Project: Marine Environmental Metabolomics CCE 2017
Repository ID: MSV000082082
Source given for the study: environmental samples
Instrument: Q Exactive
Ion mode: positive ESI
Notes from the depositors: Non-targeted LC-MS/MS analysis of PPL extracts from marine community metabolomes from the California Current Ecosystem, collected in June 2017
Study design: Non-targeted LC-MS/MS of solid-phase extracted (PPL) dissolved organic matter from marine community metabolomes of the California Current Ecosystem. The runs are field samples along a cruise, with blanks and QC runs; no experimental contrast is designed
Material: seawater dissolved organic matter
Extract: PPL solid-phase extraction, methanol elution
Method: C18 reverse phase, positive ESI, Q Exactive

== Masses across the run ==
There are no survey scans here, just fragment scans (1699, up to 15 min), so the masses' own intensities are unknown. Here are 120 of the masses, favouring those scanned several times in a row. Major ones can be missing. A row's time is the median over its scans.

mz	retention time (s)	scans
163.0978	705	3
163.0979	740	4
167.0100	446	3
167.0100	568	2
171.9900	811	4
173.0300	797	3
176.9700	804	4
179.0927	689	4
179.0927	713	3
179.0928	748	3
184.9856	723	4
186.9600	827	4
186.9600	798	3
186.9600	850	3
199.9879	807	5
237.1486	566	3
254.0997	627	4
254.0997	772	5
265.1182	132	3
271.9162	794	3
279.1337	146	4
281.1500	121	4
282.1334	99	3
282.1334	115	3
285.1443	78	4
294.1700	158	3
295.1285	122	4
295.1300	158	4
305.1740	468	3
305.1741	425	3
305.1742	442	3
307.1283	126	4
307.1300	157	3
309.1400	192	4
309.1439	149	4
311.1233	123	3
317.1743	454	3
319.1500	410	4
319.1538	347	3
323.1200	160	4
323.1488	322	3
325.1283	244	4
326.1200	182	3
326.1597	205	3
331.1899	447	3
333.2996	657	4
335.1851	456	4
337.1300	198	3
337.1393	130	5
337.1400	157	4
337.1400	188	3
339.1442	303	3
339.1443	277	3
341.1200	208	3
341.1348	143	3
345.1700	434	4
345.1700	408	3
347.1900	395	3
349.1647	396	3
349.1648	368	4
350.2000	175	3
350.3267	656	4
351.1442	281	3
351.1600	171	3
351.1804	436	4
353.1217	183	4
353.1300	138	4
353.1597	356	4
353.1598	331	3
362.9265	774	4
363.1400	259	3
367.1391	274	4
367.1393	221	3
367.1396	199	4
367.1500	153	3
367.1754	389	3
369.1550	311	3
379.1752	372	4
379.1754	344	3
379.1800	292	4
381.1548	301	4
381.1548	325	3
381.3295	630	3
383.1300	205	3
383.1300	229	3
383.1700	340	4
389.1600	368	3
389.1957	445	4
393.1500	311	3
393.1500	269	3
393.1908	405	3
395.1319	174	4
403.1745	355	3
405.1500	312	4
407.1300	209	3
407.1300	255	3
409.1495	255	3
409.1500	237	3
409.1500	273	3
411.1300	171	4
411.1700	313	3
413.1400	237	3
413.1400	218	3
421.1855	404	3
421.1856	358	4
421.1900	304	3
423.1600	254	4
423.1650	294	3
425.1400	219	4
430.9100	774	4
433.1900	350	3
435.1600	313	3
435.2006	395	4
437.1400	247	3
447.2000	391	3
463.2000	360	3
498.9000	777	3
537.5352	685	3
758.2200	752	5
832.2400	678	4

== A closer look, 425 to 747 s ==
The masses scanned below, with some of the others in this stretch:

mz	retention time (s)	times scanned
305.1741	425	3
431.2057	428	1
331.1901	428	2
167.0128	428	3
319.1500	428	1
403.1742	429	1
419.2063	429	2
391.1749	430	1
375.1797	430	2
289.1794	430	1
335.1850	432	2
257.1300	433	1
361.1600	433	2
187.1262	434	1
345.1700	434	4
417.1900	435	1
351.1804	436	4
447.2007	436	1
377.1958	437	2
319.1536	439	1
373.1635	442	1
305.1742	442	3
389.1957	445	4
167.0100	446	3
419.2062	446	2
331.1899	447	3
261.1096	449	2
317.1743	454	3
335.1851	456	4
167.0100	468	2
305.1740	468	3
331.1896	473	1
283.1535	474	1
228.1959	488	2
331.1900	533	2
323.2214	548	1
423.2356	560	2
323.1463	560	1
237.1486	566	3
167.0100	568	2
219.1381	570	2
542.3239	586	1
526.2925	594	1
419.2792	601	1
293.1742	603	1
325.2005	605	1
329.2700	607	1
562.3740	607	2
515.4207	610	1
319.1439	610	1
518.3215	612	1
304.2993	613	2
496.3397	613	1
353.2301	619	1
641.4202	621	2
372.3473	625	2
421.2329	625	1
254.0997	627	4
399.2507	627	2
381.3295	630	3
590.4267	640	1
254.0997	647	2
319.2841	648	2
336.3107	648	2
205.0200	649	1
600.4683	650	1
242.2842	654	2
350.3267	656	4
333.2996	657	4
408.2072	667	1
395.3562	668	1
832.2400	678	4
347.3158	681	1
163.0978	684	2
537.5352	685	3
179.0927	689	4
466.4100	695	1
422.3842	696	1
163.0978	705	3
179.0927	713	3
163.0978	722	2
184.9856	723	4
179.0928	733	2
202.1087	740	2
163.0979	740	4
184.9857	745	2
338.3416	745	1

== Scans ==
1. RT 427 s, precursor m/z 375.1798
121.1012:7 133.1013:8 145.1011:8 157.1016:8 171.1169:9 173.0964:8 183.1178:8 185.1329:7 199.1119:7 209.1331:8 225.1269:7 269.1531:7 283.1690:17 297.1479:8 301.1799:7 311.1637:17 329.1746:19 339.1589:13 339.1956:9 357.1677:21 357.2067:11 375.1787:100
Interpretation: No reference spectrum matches. No formula scored well. By mass alone: 171.1169 C13H15+, 133.1013 C10H13+, 121.1012 C9H13+.

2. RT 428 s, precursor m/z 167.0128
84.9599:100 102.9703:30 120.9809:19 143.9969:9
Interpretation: Likely inorganic or metal-containing ion.

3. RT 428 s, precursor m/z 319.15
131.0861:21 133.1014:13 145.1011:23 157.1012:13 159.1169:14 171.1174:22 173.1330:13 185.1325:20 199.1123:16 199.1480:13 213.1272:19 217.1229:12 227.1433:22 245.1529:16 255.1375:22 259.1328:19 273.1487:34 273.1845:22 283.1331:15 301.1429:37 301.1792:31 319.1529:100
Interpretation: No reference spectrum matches. No formula scored well. By mass alone: 171.1174 C13H15+, 159.1169 C12H15+, 133.1014 C10H13+, 131.0861 C10H11+.

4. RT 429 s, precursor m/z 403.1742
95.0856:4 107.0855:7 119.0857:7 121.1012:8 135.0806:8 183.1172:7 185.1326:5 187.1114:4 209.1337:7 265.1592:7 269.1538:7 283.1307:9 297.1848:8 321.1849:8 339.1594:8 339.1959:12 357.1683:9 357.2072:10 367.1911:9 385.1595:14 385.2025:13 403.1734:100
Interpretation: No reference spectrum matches. No formula scored well. By mass alone: 135.0806 C9H11O+, 121.1012 C9H13+, 119.0857 C9H11+, 107.0855 C8H11+, 95.0856 C7H11+.

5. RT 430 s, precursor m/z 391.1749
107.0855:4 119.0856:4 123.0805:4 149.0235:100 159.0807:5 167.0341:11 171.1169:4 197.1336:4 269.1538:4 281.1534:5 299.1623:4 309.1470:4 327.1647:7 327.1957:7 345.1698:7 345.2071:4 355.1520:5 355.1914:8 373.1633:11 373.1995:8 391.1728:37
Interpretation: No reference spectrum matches. No formula scored well.

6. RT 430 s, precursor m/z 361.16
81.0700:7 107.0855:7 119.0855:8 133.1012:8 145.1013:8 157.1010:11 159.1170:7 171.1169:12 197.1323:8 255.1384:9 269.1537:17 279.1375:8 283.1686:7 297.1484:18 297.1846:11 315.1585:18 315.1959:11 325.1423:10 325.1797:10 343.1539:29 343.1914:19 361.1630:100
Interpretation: Likely calcium adduct ion: CaC15H31NO4S+.

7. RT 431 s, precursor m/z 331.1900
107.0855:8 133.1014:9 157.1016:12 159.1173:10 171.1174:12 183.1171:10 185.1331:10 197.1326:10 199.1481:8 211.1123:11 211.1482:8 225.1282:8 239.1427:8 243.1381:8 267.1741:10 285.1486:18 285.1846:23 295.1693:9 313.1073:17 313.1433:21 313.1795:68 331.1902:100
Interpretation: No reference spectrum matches. No formula scored well. By mass alone: 171.1174 C13H15+, 159.1173 C12H15+, 133.1014 C10H13+, 107.0855 C8H11+.

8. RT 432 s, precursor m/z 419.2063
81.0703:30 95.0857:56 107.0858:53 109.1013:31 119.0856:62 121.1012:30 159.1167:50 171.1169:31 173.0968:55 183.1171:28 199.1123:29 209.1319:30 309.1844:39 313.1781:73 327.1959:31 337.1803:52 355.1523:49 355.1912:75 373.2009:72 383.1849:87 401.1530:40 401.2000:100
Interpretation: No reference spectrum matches. No formula scored well. By mass alone: 171.1169 C13H15+, 159.1167 C12H15+, 121.1012 C9H13+, 119.0856 C9H11+, 109.1013 C8H13+, 107.0858 C8H11+, 95.0857 C7H11+, 81.0703 C6H9+.

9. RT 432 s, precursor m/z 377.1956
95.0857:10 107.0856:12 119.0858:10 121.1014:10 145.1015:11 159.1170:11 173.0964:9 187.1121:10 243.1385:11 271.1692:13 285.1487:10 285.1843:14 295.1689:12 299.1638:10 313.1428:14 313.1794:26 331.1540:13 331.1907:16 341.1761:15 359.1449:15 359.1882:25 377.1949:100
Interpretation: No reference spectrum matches. No formula scored well. By mass alone: 159.1170 C12H15+, 121.1014 C9H13+, 119.0858 C9H11+, 107.0856 C8H11+, 95.0857 C7H11+.

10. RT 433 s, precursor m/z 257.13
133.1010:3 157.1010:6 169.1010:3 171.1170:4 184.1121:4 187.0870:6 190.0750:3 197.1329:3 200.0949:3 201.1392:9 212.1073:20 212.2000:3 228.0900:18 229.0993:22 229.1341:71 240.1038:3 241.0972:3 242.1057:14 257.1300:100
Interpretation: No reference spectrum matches. No formula scored well. By mass alone: 171.1170 C13H15+.

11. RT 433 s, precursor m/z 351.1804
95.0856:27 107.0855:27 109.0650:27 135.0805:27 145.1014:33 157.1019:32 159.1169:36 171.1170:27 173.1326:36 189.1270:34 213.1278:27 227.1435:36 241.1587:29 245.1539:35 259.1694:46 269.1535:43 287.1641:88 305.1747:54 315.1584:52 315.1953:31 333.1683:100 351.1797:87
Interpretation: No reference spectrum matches. No formula scored well. By mass alone: 173.1326 C13H17+, 171.1170 C13H15+, 159.1169 C12H15+, 135.0805 C9H11O+, 109.0650 C7H9O+, 107.0855 C8H11+, 95.0856 C7H11+.

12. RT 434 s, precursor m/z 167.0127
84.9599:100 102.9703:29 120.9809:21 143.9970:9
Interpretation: Likely inorganic or metal-containing ion.

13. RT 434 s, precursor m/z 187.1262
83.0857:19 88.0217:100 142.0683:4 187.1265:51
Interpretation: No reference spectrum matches. No formula scored well. By mass alone: 83.0857 C6H11+.

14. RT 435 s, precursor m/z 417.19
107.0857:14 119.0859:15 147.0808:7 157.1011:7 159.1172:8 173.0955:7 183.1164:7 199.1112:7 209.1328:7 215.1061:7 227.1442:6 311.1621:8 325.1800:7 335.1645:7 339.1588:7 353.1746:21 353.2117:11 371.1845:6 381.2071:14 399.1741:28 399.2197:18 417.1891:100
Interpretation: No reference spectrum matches. No formula scored well. By mass alone: 159.1172 C12H15+, 119.0859 C9H11+, 107.0857 C8H11+.

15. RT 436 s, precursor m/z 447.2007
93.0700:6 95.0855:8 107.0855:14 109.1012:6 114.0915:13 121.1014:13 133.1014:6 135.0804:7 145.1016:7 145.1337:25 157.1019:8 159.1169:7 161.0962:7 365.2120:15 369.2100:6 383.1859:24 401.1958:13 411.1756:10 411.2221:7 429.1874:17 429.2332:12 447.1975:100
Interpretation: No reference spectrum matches. No formula scored well. By mass alone: 159.1169 C12H15+, 145.1337 C7H17N2O+, 135.0804 C9H11O+, 133.1014 C10H13+, 121.1014 C9H13+, 114.0915 C6H12NO+, 109.1012 C8H13+, 107.0855 C8H11+, 95.0855 C7H11+, 93.0700 C7H9+.

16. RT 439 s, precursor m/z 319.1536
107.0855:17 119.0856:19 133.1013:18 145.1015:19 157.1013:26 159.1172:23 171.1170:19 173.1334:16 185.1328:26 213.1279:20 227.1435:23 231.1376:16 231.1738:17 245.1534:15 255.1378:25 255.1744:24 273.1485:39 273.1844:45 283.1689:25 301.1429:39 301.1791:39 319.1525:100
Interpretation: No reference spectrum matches. No formula scored well. By mass alone: 171.1170 C13H15+, 159.1172 C12H15+, 133.1013 C10H13+, 119.0856 C9H11+, 107.0855 C8H11+.

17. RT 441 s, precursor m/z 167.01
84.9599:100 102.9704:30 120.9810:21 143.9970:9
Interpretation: Likely calcium adduct ion: CaC3H8N2O2Na+.

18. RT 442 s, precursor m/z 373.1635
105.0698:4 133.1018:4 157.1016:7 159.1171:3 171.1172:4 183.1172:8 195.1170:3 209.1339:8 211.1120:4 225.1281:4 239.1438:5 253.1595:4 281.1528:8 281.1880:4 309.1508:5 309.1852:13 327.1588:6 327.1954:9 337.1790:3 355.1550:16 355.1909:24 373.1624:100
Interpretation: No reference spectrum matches. No formula scored well. By mass alone: 171.1172 C13H15+, 159.1171 C12H15+, 133.1018 C10H13+, 105.0698 C8H9+.

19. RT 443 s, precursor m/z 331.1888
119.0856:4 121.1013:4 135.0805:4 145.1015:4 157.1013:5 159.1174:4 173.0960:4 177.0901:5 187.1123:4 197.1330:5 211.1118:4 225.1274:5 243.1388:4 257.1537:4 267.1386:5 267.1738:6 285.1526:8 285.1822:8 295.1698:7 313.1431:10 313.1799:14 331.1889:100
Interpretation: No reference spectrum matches. No formula scored well. By mass alone: 159.1174 C12H15+, 135.0805 C9H11O+, 121.1013 C9H13+, 119.0856 C9H11+.

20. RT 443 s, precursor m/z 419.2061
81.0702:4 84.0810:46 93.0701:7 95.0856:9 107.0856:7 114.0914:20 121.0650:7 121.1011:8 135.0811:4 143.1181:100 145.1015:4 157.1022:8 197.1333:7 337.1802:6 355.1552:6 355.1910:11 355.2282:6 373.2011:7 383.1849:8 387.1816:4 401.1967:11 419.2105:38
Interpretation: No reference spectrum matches. No formula scored well. By mass alone: 143.1181 C7H15N2O+, 121.1011 C9H13+, 121.0650 C8H9O+, 114.0914 C6H12NO+, 107.0856 C8H11+, 95.0856 C7H11+, 93.0701 C7H9+, 84.0810 C5H10N+.

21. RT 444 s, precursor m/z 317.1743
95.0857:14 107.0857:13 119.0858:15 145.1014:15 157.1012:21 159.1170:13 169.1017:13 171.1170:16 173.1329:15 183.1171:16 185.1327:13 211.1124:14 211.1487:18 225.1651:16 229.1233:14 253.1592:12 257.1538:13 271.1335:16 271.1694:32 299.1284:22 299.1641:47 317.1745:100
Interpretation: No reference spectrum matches. No formula scored well. By mass alone: 173.1329 C13H17+, 171.1170 C13H15+, 169.1017 C13H13+, 159.1170 C12H15+, 119.0858 C9H11+, 107.0857 C8H11+, 95.0857 C7H11+.

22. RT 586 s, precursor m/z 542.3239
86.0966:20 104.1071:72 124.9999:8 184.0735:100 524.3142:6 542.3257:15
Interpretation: Fragments are those of a lysophosphatidylcholine. Mass fits LPC 20:5, C28H48NO7P, as [M+H]+.
Assigned peaks:
  86.0966: C5H12N+
  104.1071: C5H14NO+
  124.9999: C2H6O4P+
  184.0735: C5H15NO4P+
  524.3142: C28H47NO6P+ (loss of H2O)
  542.3257: C28H49NO7P+ (precursor)

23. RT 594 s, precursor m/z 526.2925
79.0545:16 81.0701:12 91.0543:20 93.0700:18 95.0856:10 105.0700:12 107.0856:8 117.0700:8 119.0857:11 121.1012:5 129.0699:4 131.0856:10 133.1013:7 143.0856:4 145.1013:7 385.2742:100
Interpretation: Level 3: LPE 22:6 | C27H44NO7P | [M+H]+.
Assigned peaks:
  79.0545: C6H7+
  81.0701: C6H9+
  91.0543: C7H7+
  93.0700: C7H9+
  95.0856: C7H11+
  105.0700: C8H9+
  107.0856: C8H11+
  117.0700: C9H9+
  119.0857: C9H11+
  121.1012: C9H13+
  129.0699: C10H9+
  131.0856: C10H11+
  133.1013: C10H13+
  143.0856: C11H11+
  385.2742: C25H37O3+

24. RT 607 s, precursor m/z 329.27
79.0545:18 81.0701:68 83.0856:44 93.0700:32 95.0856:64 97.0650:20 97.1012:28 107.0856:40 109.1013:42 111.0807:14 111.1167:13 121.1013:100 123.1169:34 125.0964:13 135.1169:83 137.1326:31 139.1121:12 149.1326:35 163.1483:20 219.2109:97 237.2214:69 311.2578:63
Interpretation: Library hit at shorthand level: MG 16:1 | C19H36O4 | [M+H]+. The chain is known only by its carbons and double bonds.
Assigned peaks:
  81.0701: C6H9+
  83.0856: C6H11+
  93.0700: C7H9+
  95.0856: C7H11+
  97.0650: C6H9O+
  97.1012: C7H13+
  107.0856: C8H11+
  109.1013: C8H13+
  111.0807: C7H11O+
  111.1167: C8H15+
  121.1013: C9H13+
  123.1169: C9H15+
  125.0964: C8H13O+
  135.1169: C10H15+
  137.1326: C10H17+
  139.1121: C9H15O+
  149.1326: C11H17+
  163.1483: C12H19+
  219.2109: C16H27+
  237.2214: C16H29O+ (loss of C3H8O3)
  311.2578: C19H35O3+ (loss of H2O)

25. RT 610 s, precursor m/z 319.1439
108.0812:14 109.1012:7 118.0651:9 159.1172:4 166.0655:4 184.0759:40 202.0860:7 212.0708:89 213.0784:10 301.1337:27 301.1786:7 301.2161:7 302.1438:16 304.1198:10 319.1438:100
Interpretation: Tentative: DTPD-Q (C20H18N2O2, [M+H]+), Cc1ccccc1NC1=CC(=O)C(Nc2ccccc2C)=CC1=O, or a close isomer.
Assigned peaks:
  108.0812: C7H10N+
  118.0651: C8H8N+
  166.0655: C12H8N+
  184.0759: C12H10NO+
  202.0860: C12H12NO2+
  212.0708: C13H10NO2+
  213.0784: C13H11NO2+•
  301.1337: C20H17N2O+ (loss of H2O)
  319.1438: C20H19N2O2+ (precursor)

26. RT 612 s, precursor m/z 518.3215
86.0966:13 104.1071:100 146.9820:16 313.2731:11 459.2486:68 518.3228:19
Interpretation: LPC 16:0, C24H50NO7P, [M+Na]+ (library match).
Assigned peaks:
  86.0966: C5H12N+
  104.1071: C5H14NO+
  146.9820: C2H5NaO4P+
  313.2731: C19H37O3+
  459.2486: C21H41NaO7P+ (loss of C3H9N)
  518.3228: C24H50NNaO7P+ (precursor)

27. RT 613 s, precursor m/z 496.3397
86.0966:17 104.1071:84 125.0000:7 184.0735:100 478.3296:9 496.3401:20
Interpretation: Elutes with scan 26, and the two masses fit one molecule, C24H50NO7P, as [M+Na]+ there and [M+H]+ here. Level 3: LPC 16:0 | C24H50NO7P | [M+H]+.
Assigned peaks:
  86.0966: C5H12N+
  104.1071: C5H14NO+
  125.0000: C2H6O4P+
  184.0735: C5H15NO4P+
  478.3296: C24H49NO6P+ (loss of H2O)
  496.3401: C24H51NO7P+ (precursor)

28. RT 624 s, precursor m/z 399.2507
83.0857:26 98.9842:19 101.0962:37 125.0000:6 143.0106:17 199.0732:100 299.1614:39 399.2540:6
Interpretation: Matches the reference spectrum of Tri(butoxyethyl)phosphate. Formula C18H39O7P, ion [M+H]+, structure CCCCOCCOP(=O)(OCCOCCCC)OCCOCCCC.
Assigned peaks:
  83.0857: C6H11+
  98.9842: H4O4P+
  101.0962: C6H13O+ from *CCOCCCC
  125.0000: C2H6O4P+
  143.0106: C2H8O5P+
  199.0732: C6H16O5P+
  299.1614: C12H28O6P+ from *OP(=O)(OCCOCCCC)OCCOCCCC
  399.2540: C18H40O7P+ (precursor)

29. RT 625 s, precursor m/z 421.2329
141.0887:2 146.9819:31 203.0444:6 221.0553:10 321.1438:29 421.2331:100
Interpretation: Appears at about the same time as scan 28, and together they fit one molecule, C18H39O7P, as [M+H]+ there and [M+Na]+ here. Neutral formula C18H39O7P ([M+Na]+); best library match Tri(butoxyethyl)phosphate, SMILES CCCCOCCOP(=O)(OCCOCCCC)OCCOCCCC.
Assigned peaks:
  141.0887: C6H14NaO2+
  146.9819: C2H5NaO4P+
  203.0444: C6H13NaO4P+
  221.0553: C6H15NaO5P+
  321.1438: C12H27NaO6P+
  421.2331: C18H39NaO7P+ (precursor)

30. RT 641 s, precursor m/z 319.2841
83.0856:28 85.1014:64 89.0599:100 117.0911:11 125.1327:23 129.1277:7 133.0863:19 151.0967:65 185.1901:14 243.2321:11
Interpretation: Level 3: C18H38O4 | [M+H]+ | Triethylene Glycol Monododecyl Ether or isomer | CCCCCCCCCCCCOCCOCCOCCO Chain isomers are possible.
Assigned peaks:
  85.1014: C6H13+
  151.0967: C6H15O4+

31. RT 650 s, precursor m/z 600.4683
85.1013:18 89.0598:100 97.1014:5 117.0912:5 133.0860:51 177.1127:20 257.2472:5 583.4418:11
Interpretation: Tentative: Polidocanol (C30H62O10, [M+NH4]+), C(COCCCCCCCCCCCC)OCCOCCOCCOCCOCCOCCOCCOCCO, or a close isomer. The spectrum does not place double bonds or branches.
Assigned peaks:
  85.1013: C6H13+
  89.0598: C4H9O2+
  117.0912: C6H13O2+
  133.0860: C6H13O3+
  177.1127: C8H17O4+
  257.2472: C16H33O2+
  583.4418: C30H63O10+ (loss of NH3)

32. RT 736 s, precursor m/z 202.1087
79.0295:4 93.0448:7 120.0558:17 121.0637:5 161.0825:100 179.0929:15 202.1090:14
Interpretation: [M+H-H2O]+ of Zeatin (C10H13N5O); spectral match. CC(=CCNc1ncnc2[nH]cnc12)CO.
Assigned peaks:
  79.0295: C4H3N2+
  93.0448: C5H5N2+
  120.0558: C6H6N3+ (loss of C4H6N2)
  161.0825: C8H9N4+ (loss of C2H3N)
  202.1090: C10H12N5+ (precursor)

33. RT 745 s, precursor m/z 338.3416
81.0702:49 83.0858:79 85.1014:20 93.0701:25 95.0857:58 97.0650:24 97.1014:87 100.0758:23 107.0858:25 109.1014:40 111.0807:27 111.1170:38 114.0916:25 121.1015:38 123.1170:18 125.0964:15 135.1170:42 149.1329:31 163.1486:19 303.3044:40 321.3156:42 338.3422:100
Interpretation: C22H43NO, seen as [M+H]+: FA 22:1 amide.
Assigned peaks:
  81.0702: C6H9+
  83.0858: C6H11+
  85.1014: C6H13+
  93.0701: C7H9+
  95.0857: C7H11+
  97.0650: C6H9O+
  97.1014: C7H13+
  100.0758: C5H10NO+
  107.0858: C8H11+
  109.1014: C8H13+
  111.0807: C7H11O+
  111.1170: C8H15+
  114.0916: C6H12NO+
  121.1015: C9H13+
  123.1170: C9H15+
  125.0964: C8H13O+
  135.1170: C10H15+
  149.1329: C11H17+
  163.1486: C12H19+
  303.3044: C22H39+ (loss of H2O + NH3)
  321.3156: C22H41O+ (loss of NH3)
  338.3422: C22H44NO+ (precursor)

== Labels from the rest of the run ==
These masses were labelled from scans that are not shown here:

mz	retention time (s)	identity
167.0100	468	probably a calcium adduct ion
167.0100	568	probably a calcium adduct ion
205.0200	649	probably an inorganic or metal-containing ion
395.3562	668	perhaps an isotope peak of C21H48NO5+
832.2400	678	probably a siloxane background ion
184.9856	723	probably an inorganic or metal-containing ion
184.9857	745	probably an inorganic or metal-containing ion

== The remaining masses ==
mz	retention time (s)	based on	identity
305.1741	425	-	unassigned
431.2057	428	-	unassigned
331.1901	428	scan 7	unassigned
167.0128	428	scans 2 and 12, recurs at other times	probably an inorganic or metal-containing ion (perhaps background, or a peak's tail)
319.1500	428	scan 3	unassigned
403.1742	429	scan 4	unassigned
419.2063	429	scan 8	unassigned
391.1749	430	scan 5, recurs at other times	unassigned (perhaps background, or a peak's tail)
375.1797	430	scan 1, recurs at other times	unassigned (perhaps background, or a peak's tail)
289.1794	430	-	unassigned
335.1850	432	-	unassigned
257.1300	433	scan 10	unassigned
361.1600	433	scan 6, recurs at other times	probably a calcium adduct ion (perhaps background, or a peak's tail)
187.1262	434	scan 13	unassigned
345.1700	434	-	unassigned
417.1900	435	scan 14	unassigned
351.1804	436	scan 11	unassigned
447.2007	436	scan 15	unassigned
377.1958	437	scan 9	unassigned
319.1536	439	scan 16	unassigned
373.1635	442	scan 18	unassigned
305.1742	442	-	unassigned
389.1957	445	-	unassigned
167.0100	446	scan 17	probably a calcium adduct ion
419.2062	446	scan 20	unassigned
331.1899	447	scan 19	unassigned
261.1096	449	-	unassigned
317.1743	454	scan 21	unassigned
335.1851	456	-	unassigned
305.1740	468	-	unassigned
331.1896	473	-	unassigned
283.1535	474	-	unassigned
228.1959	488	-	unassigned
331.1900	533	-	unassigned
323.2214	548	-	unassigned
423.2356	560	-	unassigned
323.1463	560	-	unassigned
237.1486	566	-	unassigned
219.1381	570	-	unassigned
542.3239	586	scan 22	LPC 20:5, C28H48NO7P [M+H]+
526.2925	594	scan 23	LPE 22:6, C27H44NO7P [M+H]+
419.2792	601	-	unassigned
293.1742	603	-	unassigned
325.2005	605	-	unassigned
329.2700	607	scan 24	putatively MG 16:1, C19H36O4 [M+H]+
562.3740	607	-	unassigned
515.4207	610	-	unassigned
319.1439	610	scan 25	tentatively DTPD-Q or an isomer, C20H18N2O2 [M+H]+
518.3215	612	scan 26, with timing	probably [M+Na]+ of the molecule that gives 496.3397 (LPC 16:0)
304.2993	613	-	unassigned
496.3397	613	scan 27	LPC 16:0, C24H50NO7P [M+H]+
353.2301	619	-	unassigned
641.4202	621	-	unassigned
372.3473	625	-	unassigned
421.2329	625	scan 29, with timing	probably [M+Na]+ of the molecule that gives 399.2507 (putatively Tri(butoxyethyl)phosphate), usually a lab contaminant
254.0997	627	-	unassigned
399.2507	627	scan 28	putatively Tri(butoxyethyl)phosphate, C18H39O7P [M+H]+, usually a lab contaminant
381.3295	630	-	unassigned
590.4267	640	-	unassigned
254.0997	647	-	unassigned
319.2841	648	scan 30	tentatively Triethylene Glycol Monododecyl Ether or an isomer, C18H38O4 [M+H]+, usually a lab contaminant
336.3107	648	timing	probably [M+NH4]+ of the molecule that gives 319.2841 (tentatively Triethylene Glycol Monododecyl Ether or an isomer), usually a lab contaminant
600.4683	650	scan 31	tentatively Polidocanol or an isomer, C30H62O10 [M+NH4]+, usually a lab contaminant
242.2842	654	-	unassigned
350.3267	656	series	likely a PEG-type polymer or detergent, in a series with steps of C2H4O
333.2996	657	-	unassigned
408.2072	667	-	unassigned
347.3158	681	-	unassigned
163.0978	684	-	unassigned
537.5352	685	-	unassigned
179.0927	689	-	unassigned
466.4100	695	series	likely a PEG-type polymer or detergent, in a series with steps of C2H4O
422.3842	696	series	likely a PEG-type polymer or detergent, in a series with steps of C2H4O
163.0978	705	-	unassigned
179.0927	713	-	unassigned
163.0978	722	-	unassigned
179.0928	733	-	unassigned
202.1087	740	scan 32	putatively Zeatin, C10H13N5O [M+H-H2O]+
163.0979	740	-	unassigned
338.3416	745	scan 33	putatively FA 22:1 amide, C22H43NO [M+H]+, usually a lab contaminant

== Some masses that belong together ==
- At 613 s, 2 masses probably come from one molecule, LPC 16:0 (C24H50NO7P): 496.3397 [M+H]+ and 518.3215 [M+Na]+.
- At 627 s, 2 masses probably come from one molecule, putatively Tri(butoxyethyl)phosphate (C18H39O7P), usually a lab contaminant: 399.2507 [M+H]+ and 421.2329 [M+Na]+.
- At 648 s, 2 masses probably come from one molecule, tentatively Triethylene Glycol Monododecyl Ether or an isomer (C18H38O4), usually a lab contaminant: 319.2841 [M+H]+ and 336.3107 [M+NH4]+.